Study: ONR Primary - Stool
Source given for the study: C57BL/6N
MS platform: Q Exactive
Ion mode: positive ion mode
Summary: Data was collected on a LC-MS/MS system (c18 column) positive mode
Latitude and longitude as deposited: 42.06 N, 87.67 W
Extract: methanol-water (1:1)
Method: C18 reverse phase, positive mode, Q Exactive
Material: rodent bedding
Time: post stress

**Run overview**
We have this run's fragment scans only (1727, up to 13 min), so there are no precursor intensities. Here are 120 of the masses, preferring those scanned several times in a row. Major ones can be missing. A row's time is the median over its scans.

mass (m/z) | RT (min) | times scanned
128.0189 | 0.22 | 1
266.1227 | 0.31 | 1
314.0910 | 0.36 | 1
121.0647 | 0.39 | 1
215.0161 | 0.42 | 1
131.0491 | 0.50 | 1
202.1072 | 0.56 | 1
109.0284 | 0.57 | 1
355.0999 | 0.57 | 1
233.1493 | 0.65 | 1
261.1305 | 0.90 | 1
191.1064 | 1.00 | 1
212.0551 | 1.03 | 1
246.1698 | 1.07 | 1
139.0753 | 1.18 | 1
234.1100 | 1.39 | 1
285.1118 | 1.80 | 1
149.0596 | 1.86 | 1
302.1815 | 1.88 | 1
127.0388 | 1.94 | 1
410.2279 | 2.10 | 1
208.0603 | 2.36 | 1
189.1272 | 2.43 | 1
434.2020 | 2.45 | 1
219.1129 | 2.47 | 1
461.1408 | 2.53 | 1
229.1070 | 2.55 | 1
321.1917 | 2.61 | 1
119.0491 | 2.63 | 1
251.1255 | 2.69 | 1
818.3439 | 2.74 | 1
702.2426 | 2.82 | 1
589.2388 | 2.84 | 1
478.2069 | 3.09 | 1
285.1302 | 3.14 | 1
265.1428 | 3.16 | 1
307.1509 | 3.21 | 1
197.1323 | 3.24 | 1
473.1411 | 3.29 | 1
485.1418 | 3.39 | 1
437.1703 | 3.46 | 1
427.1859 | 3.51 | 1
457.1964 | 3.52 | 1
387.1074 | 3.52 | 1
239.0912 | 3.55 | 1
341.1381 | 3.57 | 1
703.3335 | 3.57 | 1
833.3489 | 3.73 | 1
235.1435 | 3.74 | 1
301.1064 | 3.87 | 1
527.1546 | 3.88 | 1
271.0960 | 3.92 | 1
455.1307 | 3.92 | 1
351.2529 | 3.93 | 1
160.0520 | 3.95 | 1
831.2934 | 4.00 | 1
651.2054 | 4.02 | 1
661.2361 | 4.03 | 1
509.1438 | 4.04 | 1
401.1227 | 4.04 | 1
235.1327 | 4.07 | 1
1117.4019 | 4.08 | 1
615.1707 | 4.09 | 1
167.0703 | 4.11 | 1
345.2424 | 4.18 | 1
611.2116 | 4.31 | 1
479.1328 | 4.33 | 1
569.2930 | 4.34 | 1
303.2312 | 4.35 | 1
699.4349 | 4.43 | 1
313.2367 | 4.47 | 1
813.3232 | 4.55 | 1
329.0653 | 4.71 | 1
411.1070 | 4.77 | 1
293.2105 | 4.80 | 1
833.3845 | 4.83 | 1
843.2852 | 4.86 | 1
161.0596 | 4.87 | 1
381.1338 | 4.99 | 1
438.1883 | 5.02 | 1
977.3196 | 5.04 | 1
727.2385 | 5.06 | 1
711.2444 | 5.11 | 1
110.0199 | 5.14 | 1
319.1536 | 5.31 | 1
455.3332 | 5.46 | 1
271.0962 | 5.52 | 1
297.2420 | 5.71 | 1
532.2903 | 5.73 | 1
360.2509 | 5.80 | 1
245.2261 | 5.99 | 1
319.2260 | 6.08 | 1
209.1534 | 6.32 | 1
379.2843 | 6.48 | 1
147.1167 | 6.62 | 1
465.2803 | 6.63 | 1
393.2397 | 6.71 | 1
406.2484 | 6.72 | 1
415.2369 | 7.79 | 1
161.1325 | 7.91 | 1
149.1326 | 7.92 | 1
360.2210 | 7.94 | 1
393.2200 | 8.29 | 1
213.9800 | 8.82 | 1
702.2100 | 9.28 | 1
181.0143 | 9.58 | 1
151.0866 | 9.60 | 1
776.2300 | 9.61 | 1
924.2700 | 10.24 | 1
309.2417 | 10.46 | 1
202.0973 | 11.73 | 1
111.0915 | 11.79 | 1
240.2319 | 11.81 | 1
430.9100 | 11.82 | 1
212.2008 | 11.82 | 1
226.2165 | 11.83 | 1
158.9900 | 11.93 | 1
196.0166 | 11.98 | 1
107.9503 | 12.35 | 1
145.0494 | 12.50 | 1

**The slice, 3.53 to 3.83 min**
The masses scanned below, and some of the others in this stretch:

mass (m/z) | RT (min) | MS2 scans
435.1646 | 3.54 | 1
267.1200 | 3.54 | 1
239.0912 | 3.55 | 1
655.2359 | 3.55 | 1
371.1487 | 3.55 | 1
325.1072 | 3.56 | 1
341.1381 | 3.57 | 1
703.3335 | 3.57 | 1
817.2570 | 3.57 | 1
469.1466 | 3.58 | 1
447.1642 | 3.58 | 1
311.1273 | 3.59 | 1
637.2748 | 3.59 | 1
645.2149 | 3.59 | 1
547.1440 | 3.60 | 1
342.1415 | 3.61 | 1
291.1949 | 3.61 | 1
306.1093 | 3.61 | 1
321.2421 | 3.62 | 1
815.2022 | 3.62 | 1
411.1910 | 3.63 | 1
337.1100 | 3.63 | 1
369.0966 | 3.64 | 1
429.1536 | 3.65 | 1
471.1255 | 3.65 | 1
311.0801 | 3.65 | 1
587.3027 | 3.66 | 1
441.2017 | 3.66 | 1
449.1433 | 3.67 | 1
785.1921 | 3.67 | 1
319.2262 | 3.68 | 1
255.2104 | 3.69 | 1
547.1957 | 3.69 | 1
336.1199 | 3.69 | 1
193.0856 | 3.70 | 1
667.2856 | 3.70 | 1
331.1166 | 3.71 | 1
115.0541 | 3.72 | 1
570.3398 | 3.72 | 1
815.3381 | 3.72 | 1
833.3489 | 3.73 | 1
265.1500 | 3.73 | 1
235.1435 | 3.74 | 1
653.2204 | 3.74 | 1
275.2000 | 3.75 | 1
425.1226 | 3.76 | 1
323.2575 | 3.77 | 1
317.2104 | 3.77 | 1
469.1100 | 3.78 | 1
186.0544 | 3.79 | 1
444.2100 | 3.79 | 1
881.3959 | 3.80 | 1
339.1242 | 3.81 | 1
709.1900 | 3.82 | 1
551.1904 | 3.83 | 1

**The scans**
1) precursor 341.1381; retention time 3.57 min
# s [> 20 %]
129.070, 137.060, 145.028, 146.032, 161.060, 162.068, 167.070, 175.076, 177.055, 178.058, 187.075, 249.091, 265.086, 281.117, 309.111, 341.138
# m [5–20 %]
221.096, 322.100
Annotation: Tentative composition C20H21O5+.
Assigned peaks: 129.070 C10H9+; 137.060 C8H9O2+; 145.028 C9H5O2+; 161.060 C10H9O2+; 162.068 C10H10O2+•; 167.070 C9H11O3+; 175.076 C11H11O2+; 177.055 C10H9O3+; 187.075 C12H11O2+; 221.096 C16H13O+; 249.091 C17H13O2+ loss of C3H8O3; 265.086 C17H13O3+ loss of C3H8O2; 281.117 C18H17O3+ loss of C2H4O2; 309.111 C19H17O4+ loss of CH4O; 341.138 C20H21O5+ precursor

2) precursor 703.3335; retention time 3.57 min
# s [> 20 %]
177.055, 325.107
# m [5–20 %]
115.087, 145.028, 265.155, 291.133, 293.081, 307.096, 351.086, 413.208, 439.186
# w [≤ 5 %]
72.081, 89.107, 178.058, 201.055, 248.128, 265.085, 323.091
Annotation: Formula candidates: C38H47N4O9+, score 0.13. By mass alone: 115.087 C5H11N2O+.

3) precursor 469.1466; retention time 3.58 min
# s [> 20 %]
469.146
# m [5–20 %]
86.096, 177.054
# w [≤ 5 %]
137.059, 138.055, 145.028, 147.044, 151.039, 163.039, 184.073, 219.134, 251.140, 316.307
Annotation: By mass alone: 138.055 C7H8NO2+, 86.096 C5H12N+.

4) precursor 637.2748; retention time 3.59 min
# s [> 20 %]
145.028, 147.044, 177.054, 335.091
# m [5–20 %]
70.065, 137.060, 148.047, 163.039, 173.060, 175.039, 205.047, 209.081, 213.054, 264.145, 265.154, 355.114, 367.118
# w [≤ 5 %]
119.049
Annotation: Formula candidates: C34H41N2O10+, score 0.15. By mass alone: 137.060 C8H9O2+, 70.065 C4H8N+.

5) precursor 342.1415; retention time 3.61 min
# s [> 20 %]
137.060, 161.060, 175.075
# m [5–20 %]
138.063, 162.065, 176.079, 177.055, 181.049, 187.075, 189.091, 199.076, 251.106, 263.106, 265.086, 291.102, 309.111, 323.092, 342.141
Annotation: Tentatively pinoresinol, COc1cc(C2OCC3C(c4ccc(O)c(OC)c4)OCC23)ccc1O or a related isomer (C20H22O6, [M+H-H2O]+). What was isolated is the M+1 isotope of that ion.

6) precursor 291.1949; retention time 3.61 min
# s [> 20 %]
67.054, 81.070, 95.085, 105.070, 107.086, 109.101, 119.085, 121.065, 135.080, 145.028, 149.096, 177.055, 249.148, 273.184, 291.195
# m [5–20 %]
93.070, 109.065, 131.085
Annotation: Ion formula C18H27O3+; adduct and structure open.
Assigned peaks: 67.054 C5H7+; 81.070 C6H9+; 93.070 C7H9+; 95.085 C7H11+; 105.070 C8H9+; 107.086 C8H11+; 109.065 C7H9O+; 109.101 C8H13+; 119.085 C9H11+; 121.065 C8H9O+; 131.085 C10H11+; 135.080 C9H11O+; 145.028 C9H5O2+; 149.096 C10H13O+; 177.055 C10H9O3+; 249.148 C15H21O3+ loss of C3H6; 273.184 C18H25O2+ loss of H2O; 291.195 C18H27O3+ precursor

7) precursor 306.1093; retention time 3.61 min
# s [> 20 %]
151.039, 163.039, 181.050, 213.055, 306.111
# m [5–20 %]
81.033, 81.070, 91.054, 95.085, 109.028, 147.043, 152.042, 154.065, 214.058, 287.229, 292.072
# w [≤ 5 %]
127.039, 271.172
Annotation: Tentative composition C17H17NNaO3+. This scan alone may not settle the call.
Assigned peaks: 81.033 C5H5O+; 81.070 C6H9+; 91.054 C7H7+; 95.085 C7H11+; 109.028 C6H5O2+; 127.039 C6H7O3+; 147.043 C9H7O2+; 151.039 C8H7O3+; 154.065 C11H8N+; 163.039 C9H7O3+; 181.050 C10H8NNaO+•; 213.055 C13H9O3+ loss of C4H8NNa; 306.111 C17H17NNaO3+ precursor

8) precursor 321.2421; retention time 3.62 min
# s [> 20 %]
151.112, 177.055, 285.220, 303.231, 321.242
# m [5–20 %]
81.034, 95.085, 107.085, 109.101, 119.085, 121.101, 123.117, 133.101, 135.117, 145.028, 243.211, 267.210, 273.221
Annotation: Ion formula C20H33O3+; adduct and structure open.
Assigned peaks: 81.034 C5H5O+; 95.085 C7H11+; 107.085 C8H11+; 109.101 C8H13+; 119.085 C9H11+; 121.101 C9H13+; 123.117 C9H15+; 133.101 C10H13+; 135.117 C10H15+; 151.112 C10H15O+; 243.211 C18H27+ loss of C2H6O3; 267.210 C20H27+ loss of 3 H2O; 273.221 C19H29O+ loss of CH4O2; 285.220 C20H29O+ loss of 2 H2O; 303.231 C20H31O2+ loss of H2O; 321.242 C20H33O3+ precursor

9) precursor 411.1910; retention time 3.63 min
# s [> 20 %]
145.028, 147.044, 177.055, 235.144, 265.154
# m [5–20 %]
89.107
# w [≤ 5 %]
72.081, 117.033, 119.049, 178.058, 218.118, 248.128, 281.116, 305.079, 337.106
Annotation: Likely COc1cc(C=CC(=O)NCCCCNC(=O)C=Cc2ccc(O)cc2)ccc1O (C23H26N2O5, [M+H]+).
Assigned peaks: 72.081 C4H10N+; 89.107 C4H13N2+; 145.028 C9H5O2+; 147.044 C9H7O2+ coumaroyl acylium; 177.055 C10H9O3+ feruloyl acylium; 218.118 C13H16NO2+ from *CCCCNC(=O)C=Cc1ccc(O)cc1; 235.144 C13H19N2O2+ from *NCCCCNC(=O)C=Cc1ccc(O)cc1; 265.154 C14H21N2O3+; 337.106 C20H17O5+ loss of C3H10N2
Ranked candidates for C23H26N2O5 [M+H]+: COc1cc(C=CC(=O)NCCCCNC(=O)C=Cc2ccc(O)cc2)ccc1O (73%); Coumaroyl feruloylputrescine, COc1cc(C=CC(=O)N(CCCCN)C(=O)C=Cc2ccc(O)cc2)ccc1O (4%); none of these (23%)

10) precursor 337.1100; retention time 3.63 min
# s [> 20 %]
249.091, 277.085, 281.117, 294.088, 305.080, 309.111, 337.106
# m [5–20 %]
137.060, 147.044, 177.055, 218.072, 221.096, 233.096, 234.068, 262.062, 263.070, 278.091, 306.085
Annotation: By mass alone: 137.060 C8H9O2+.

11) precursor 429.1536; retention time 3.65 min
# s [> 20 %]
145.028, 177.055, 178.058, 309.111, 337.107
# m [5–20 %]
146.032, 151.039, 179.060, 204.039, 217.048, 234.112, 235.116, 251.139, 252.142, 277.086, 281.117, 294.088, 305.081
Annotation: C23H25O8+; most likely C23H24O8 as [M+H]+. No structure assigned.
Assigned peaks: 145.028 C9H5O2+; 151.039 C8H7O3+; 177.055 C10H9O3+; 277.086 C18H13O3+; 281.117 C18H17O3+; 309.111 C19H17O4+; 337.107 C20H17O5+ loss of C3H8O3

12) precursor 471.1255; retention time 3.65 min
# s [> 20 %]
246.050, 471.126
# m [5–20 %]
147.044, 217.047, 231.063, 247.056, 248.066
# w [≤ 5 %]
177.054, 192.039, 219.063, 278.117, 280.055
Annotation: C22H24NaO10+; most likely C22H24O10 as [M+Na]+. No structure assigned.
Assigned peaks: 147.044 C9H7O2+; 217.047 C10H10NaO4+; 231.063 C11H12NaO4+; 246.050 C11H11NaO5+•; 471.126 C22H24NaO10+ precursor

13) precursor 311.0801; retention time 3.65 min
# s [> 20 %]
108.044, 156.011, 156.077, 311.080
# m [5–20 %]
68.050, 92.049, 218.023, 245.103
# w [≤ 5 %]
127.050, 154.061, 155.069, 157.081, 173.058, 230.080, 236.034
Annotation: [M+H]+, C12H14N4O4S, COc1cc(NS(=O)(=O)c2ccc(N)cc2)nc(OC)n1, Sulfadimethoxine [level 2].
Assigned peaks: 92.049 C6H6N+ from *c1ccc(N)cc1; 108.044 C6H6NO+; 127.050 C5H7N2O2+; 154.061 C6H8N3O2+ from *Nc1cc(OC)nc(OC)n1; 156.011 C6H6NO2S+ from *S(=O)(=O)c1ccc(N)cc1; 156.077 C6H10N3O2+ from *Nc1cc(OC)nc(OC)n1; 218.023 C6H8N3O4S+ from *S(=O)(=O)Nc1cc(OC)nc(OC)n1; 245.103 C12H13N4O2+ loss of H2O2S; 311.080 C12H15N4O4S+ precursor

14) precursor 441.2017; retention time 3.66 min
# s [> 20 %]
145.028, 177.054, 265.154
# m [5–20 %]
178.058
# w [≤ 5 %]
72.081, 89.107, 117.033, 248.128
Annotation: Diferuloyl putrescine, C24H28N2O6, [M+H]+, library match (level 2). SMILES COc1cc(C=CC(=O)NCCCCNC(=O)C=Cc2ccc(O)c(OC)c2)ccc1O Stereochemistry is not determined.
Assigned peaks: 117.033 C8H5O+; 145.028 C9H5O2+; 177.054 C10H9O3+ feruloyl acylium; 248.128 C14H18NO3+ from *CCCCNC(=O)C=Cc1ccc(O)c(OC)c1; 265.154 C14H21N2O3+ from *NCCCCNC(=O)C=Cc1ccc(O)c(OC)c1

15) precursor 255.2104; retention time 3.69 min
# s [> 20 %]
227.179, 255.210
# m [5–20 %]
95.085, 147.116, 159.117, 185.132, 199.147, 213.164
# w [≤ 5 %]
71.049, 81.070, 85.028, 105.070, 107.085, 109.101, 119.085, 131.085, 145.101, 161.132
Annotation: Ion formula C19H27+; adduct and structure open.
Assigned peaks: 81.070 C6H9+; 95.085 C7H11+; 105.070 C8H9+; 107.085 C8H11+; 109.101 C8H13+; 119.085 C9H11+; 131.085 C10H11+; 145.101 C11H13+; 147.116 C11H15+; 159.117 C12H15+ loss of C7H12; 161.132 C12H17+ loss of C7H10; 185.132 C14H17+ loss of C5H10; 199.147 C15H19+ loss of C4H8; 213.164 C16H21+ loss of C3H6; 227.179 C17H23+ loss of C2H4; 255.210 C19H27+ precursor

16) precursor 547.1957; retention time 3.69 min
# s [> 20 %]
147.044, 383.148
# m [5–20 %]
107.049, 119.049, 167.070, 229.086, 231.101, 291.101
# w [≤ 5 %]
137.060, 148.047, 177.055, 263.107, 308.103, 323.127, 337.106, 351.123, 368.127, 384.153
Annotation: C31H31O9+; most likely C31H30O9 as [M+H]+. No structure assigned.
Assigned peaks: 107.049 C7H7O+; 119.049 C8H7O+; 147.044 C9H7O2+; 167.070 C9H11O3+; 229.086 C14H13O3+; 231.101 C14H15O3+; 291.101 C19H15O3+; 351.123 C21H19O5+; 383.148 C22H23O6+

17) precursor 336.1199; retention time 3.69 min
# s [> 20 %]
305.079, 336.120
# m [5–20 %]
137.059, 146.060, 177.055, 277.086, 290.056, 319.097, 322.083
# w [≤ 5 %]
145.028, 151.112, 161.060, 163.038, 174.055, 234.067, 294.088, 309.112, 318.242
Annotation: Likely feruloyltyramine, COc1cc(C=CC(=O)NCCc2ccc(O)cc2)ccc1O (C18H19NO4, [M+Na]+). This ion alone may not settle the call.
Assigned peaks: 137.059 C8H9O2+; 145.028 C9H5O2+; 146.060 C9H8NO+; 151.112 C10H15O+; 161.060 C10H9O2+; 163.038 C9H7O3+ caffeoyl acylium; 174.055 C10H8NO2+; 177.055 C10H9O3+ feruloyl acylium; 277.086 C18H13O3+; 305.079 C17H14NaO4+ loss of CH5N; 336.120 C18H19NNaO4+ precursor

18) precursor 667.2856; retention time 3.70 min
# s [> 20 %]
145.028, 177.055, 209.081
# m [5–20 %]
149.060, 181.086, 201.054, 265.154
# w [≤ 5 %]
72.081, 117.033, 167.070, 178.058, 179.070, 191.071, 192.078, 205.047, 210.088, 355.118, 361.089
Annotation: Tentative composition C35H43N2O11+. This scan alone may not settle the call.
Assigned peaks: 145.028 C9H5O2+; 149.060 C9H9O2+; 167.070 C9H11O3+; 177.055 C10H9O3+; 181.086 C10H13O3+; 201.054 C12H9O3+; 209.081 C11H13O4+; 265.154 C14H21N2O3+

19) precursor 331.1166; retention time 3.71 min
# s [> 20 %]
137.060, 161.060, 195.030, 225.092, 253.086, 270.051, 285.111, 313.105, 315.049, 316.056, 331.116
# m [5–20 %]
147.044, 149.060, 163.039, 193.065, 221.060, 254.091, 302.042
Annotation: C18H19O6+; most likely C18H18O6 as [M+H]+. No structure assigned.
Assigned peaks: 137.060 C8H9O2+; 147.044 C9H7O2+; 149.060 C9H9O2+; 161.060 C10H9O2+; 163.039 C9H7O3+; 193.065 C14H9O+; 195.030 C9H7O5+; 221.060 C15H9O2+; 225.092 C15H13O2+; 253.086 C16H13O3+ loss of C2H6O3; 270.051 C15H10O5+•; 285.111 C17H17O4+ loss of CH2O2; 331.116 C18H19O6+ precursor

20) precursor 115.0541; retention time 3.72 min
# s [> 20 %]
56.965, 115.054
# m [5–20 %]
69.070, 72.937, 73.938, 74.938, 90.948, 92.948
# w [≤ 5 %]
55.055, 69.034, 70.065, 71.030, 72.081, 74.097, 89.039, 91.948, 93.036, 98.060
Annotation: By mass alone: 89.039 C7H5+.

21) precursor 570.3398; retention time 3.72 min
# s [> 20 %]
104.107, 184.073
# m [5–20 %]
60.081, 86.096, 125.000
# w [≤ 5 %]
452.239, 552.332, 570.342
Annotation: Tentatively the lipid LPC 18:1;O3 (C26H52NO10P, [M+H]+).
Assigned peaks: 60.081 C3H10N+; 86.096 C5H12N+; 104.107 C5H14NO+; 125.000 C2H6O4P+; 184.073 C5H15NO4P+; 452.239 C20H39NO8P+; 570.342 C26H53NO10P+ precursor

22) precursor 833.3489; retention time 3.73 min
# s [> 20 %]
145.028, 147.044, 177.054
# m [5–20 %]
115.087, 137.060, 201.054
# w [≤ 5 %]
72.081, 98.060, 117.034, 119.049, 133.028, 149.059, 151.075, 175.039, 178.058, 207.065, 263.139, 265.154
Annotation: By mass alone: 137.060 C8H9O2+, 115.087 C5H11N2O+.

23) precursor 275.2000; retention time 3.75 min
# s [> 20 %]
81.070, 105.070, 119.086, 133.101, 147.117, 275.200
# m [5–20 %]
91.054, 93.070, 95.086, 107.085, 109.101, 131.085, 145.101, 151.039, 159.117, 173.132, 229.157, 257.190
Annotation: Ion formula C18H27O2+; adduct and structure open. Class: Fatty Acyls.
Assigned peaks: 81.070 C6H9+; 91.054 C7H7+; 93.070 C7H9+; 95.086 C7H11+; 105.070 C8H9+; 107.085 C8H11+; 109.101 C8H13+; 119.086 C9H11+; 131.085 C10H11+; 133.101 C10H13+; 145.101 C11H13+; 147.117 C11H15+; 159.117 C12H15+; 173.132 C13H17+; 257.190 C18H25O+ loss of H2O; 275.200 C18H27O2+ precursor

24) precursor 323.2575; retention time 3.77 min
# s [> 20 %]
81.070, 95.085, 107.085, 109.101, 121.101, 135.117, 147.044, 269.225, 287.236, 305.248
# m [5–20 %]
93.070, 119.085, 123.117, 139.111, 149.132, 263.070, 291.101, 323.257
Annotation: Ion formula C20H35O3+; adduct and structure open.
Assigned peaks: 81.070 C6H9+; 93.070 C7H9+; 95.085 C7H11+; 107.085 C8H11+; 109.101 C8H13+; 119.085 C9H11+; 121.101 C9H13+; 123.117 C9H15+; 135.117 C10H15+; 139.111 C9H15O+; 149.132 C11H17+; 287.236 C20H31O+ loss of 2 H2O; 305.248 C20H33O2+ loss of H2O; 323.257 C20H35O3+ precursor

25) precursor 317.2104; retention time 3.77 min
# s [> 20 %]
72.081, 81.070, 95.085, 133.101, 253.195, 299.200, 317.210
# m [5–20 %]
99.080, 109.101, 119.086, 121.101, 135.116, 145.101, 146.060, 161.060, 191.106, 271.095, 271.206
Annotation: Ion formula C20H29O3+; adduct and structure open.
Assigned peaks: 81.070 C6H9+; 95.085 C7H11+; 99.080 C6H11O+; 109.101 C8H13+; 119.086 C9H11+; 121.101 C9H13+; 133.101 C10H13+; 135.116 C10H15+; 145.101 C11H13+; 161.060 C10H9O2+; 191.106 C12H15O2+; 253.195 C19H25+ loss of CH2O2 + H2O; 271.206 C19H27O+ loss of CH2O2; 299.200 C20H27O2+ loss of H2O; 317.210 C20H29O3+ precursor
Ranked candidates: Helioscopinolide a, CC1=C2C=C3CCC4C(C)(C)C(O)CCC4(C)C3CC2OC1=O as [M+H]+ (6%); CC1(C(=O)O)CCCC2(C)C3CCC4CC3(CCC12)CC4C(=O)O as [M+H-H2O]+ (5%); CC1C2=CC(=O)OC2(O)CC2C1CCC1C(C)(C)CCC(O)C21C as [M+H-H2O]+ (3%); none of these (86%)

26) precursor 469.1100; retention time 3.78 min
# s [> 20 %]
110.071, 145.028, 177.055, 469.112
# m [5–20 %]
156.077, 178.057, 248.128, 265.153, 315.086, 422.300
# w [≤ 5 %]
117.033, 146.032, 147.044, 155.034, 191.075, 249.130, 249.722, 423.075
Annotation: By mass alone: 156.077 C6H10N3O2+, 110.071 C5H8N3+. Possible markers: 110.071 (histidine immonium).

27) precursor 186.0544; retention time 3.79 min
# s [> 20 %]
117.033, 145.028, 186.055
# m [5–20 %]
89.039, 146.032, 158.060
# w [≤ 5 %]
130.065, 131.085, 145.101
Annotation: Ion formula C11H8NO2+; adduct and structure open.
Assigned peaks: 89.039 C7H5+ loss of C4H3NO2; 117.033 C8H5O+ loss of C3H3NO; 145.028 C9H5O2+ loss of C2H3N; 158.060 C10H8NO+ loss of CO; 186.055 C11H8NO2+ precursor

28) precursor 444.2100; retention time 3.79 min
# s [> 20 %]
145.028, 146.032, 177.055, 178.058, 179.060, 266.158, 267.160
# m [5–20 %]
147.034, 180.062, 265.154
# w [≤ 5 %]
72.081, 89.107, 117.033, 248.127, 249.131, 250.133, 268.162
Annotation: Unknown.

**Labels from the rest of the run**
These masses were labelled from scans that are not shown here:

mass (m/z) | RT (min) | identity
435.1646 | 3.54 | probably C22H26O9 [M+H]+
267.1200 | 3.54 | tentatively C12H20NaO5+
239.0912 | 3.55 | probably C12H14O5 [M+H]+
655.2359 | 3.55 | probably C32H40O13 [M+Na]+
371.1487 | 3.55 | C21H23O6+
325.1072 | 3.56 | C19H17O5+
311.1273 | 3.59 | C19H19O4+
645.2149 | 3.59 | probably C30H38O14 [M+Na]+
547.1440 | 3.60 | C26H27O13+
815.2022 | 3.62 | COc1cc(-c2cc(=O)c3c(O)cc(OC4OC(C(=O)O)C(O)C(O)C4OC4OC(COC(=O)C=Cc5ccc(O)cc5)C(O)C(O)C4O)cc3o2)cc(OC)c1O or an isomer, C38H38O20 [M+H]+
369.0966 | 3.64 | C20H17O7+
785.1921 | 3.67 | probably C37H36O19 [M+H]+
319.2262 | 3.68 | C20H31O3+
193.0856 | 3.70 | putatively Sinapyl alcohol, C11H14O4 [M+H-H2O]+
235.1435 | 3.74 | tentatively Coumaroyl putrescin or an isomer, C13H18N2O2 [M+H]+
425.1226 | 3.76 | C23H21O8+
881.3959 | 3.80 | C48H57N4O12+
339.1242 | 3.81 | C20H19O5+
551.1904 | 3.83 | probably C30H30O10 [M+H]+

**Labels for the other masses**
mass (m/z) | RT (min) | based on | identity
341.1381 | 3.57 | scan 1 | tentatively C20H21O5+
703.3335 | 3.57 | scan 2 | unlabelled
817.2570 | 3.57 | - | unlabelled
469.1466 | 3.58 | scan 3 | unlabelled
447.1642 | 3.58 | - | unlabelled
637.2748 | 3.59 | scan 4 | unlabelled
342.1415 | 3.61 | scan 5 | perhaps an isotope peak of C20H21O5+
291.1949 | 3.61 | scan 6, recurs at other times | C18H27O3+ (perhaps background, or a peak's tail)
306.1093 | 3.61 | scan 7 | tentatively C17H17NNaO3+
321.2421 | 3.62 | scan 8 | C20H33O3+
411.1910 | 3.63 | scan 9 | likely COc1cc(C=CC(=O)NCCCCNC(=O)C=Cc2ccc(O)cc2)ccc1O, C23H26N2O5 [M+H]+
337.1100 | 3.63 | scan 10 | unlabelled
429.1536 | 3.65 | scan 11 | probably C23H24O8 [M+H]+
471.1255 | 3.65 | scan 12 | probably C22H24O10 [M+Na]+
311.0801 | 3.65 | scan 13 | putatively Sulfadimethoxine, C12H14N4O4S [M+H]+, often an added standard
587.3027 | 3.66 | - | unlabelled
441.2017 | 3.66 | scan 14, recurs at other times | putatively Diferuloyl putrescine, C24H28N2O6 [M+H]+ (perhaps background, or a peak's tail)
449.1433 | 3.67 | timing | probably [M+H]+ of the molecule that gives 471.1255 (C22H24O10)
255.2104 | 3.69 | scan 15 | C19H27+
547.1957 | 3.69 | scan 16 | probably C31H30O9 [M+H]+
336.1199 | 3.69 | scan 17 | likely feruloyltyramine, C18H19NO4 [M+Na]+
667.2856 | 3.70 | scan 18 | tentatively C35H43N2O11+
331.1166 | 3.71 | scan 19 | probably C18H18O6 [M+H]+
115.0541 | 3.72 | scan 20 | unlabelled
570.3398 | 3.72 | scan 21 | tentatively LPC 18:1;O3, C26H52NO10P [M+H]+
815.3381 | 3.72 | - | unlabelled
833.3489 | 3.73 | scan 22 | unlabelled
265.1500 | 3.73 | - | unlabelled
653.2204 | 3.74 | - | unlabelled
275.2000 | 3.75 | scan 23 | C18H27O2+
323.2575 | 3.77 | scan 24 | C20H35O3+
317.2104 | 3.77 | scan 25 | C20H29O3+
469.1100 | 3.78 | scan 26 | unlabelled
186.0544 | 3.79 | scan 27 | C11H8NO2+
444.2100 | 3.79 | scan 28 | unlabelled
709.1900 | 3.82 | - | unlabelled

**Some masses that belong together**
- At 3.65 min, 2 masses probably come from one molecule, C22H24O10: 471.1255 [M+Na]+ and 449.1433 [M+H]+.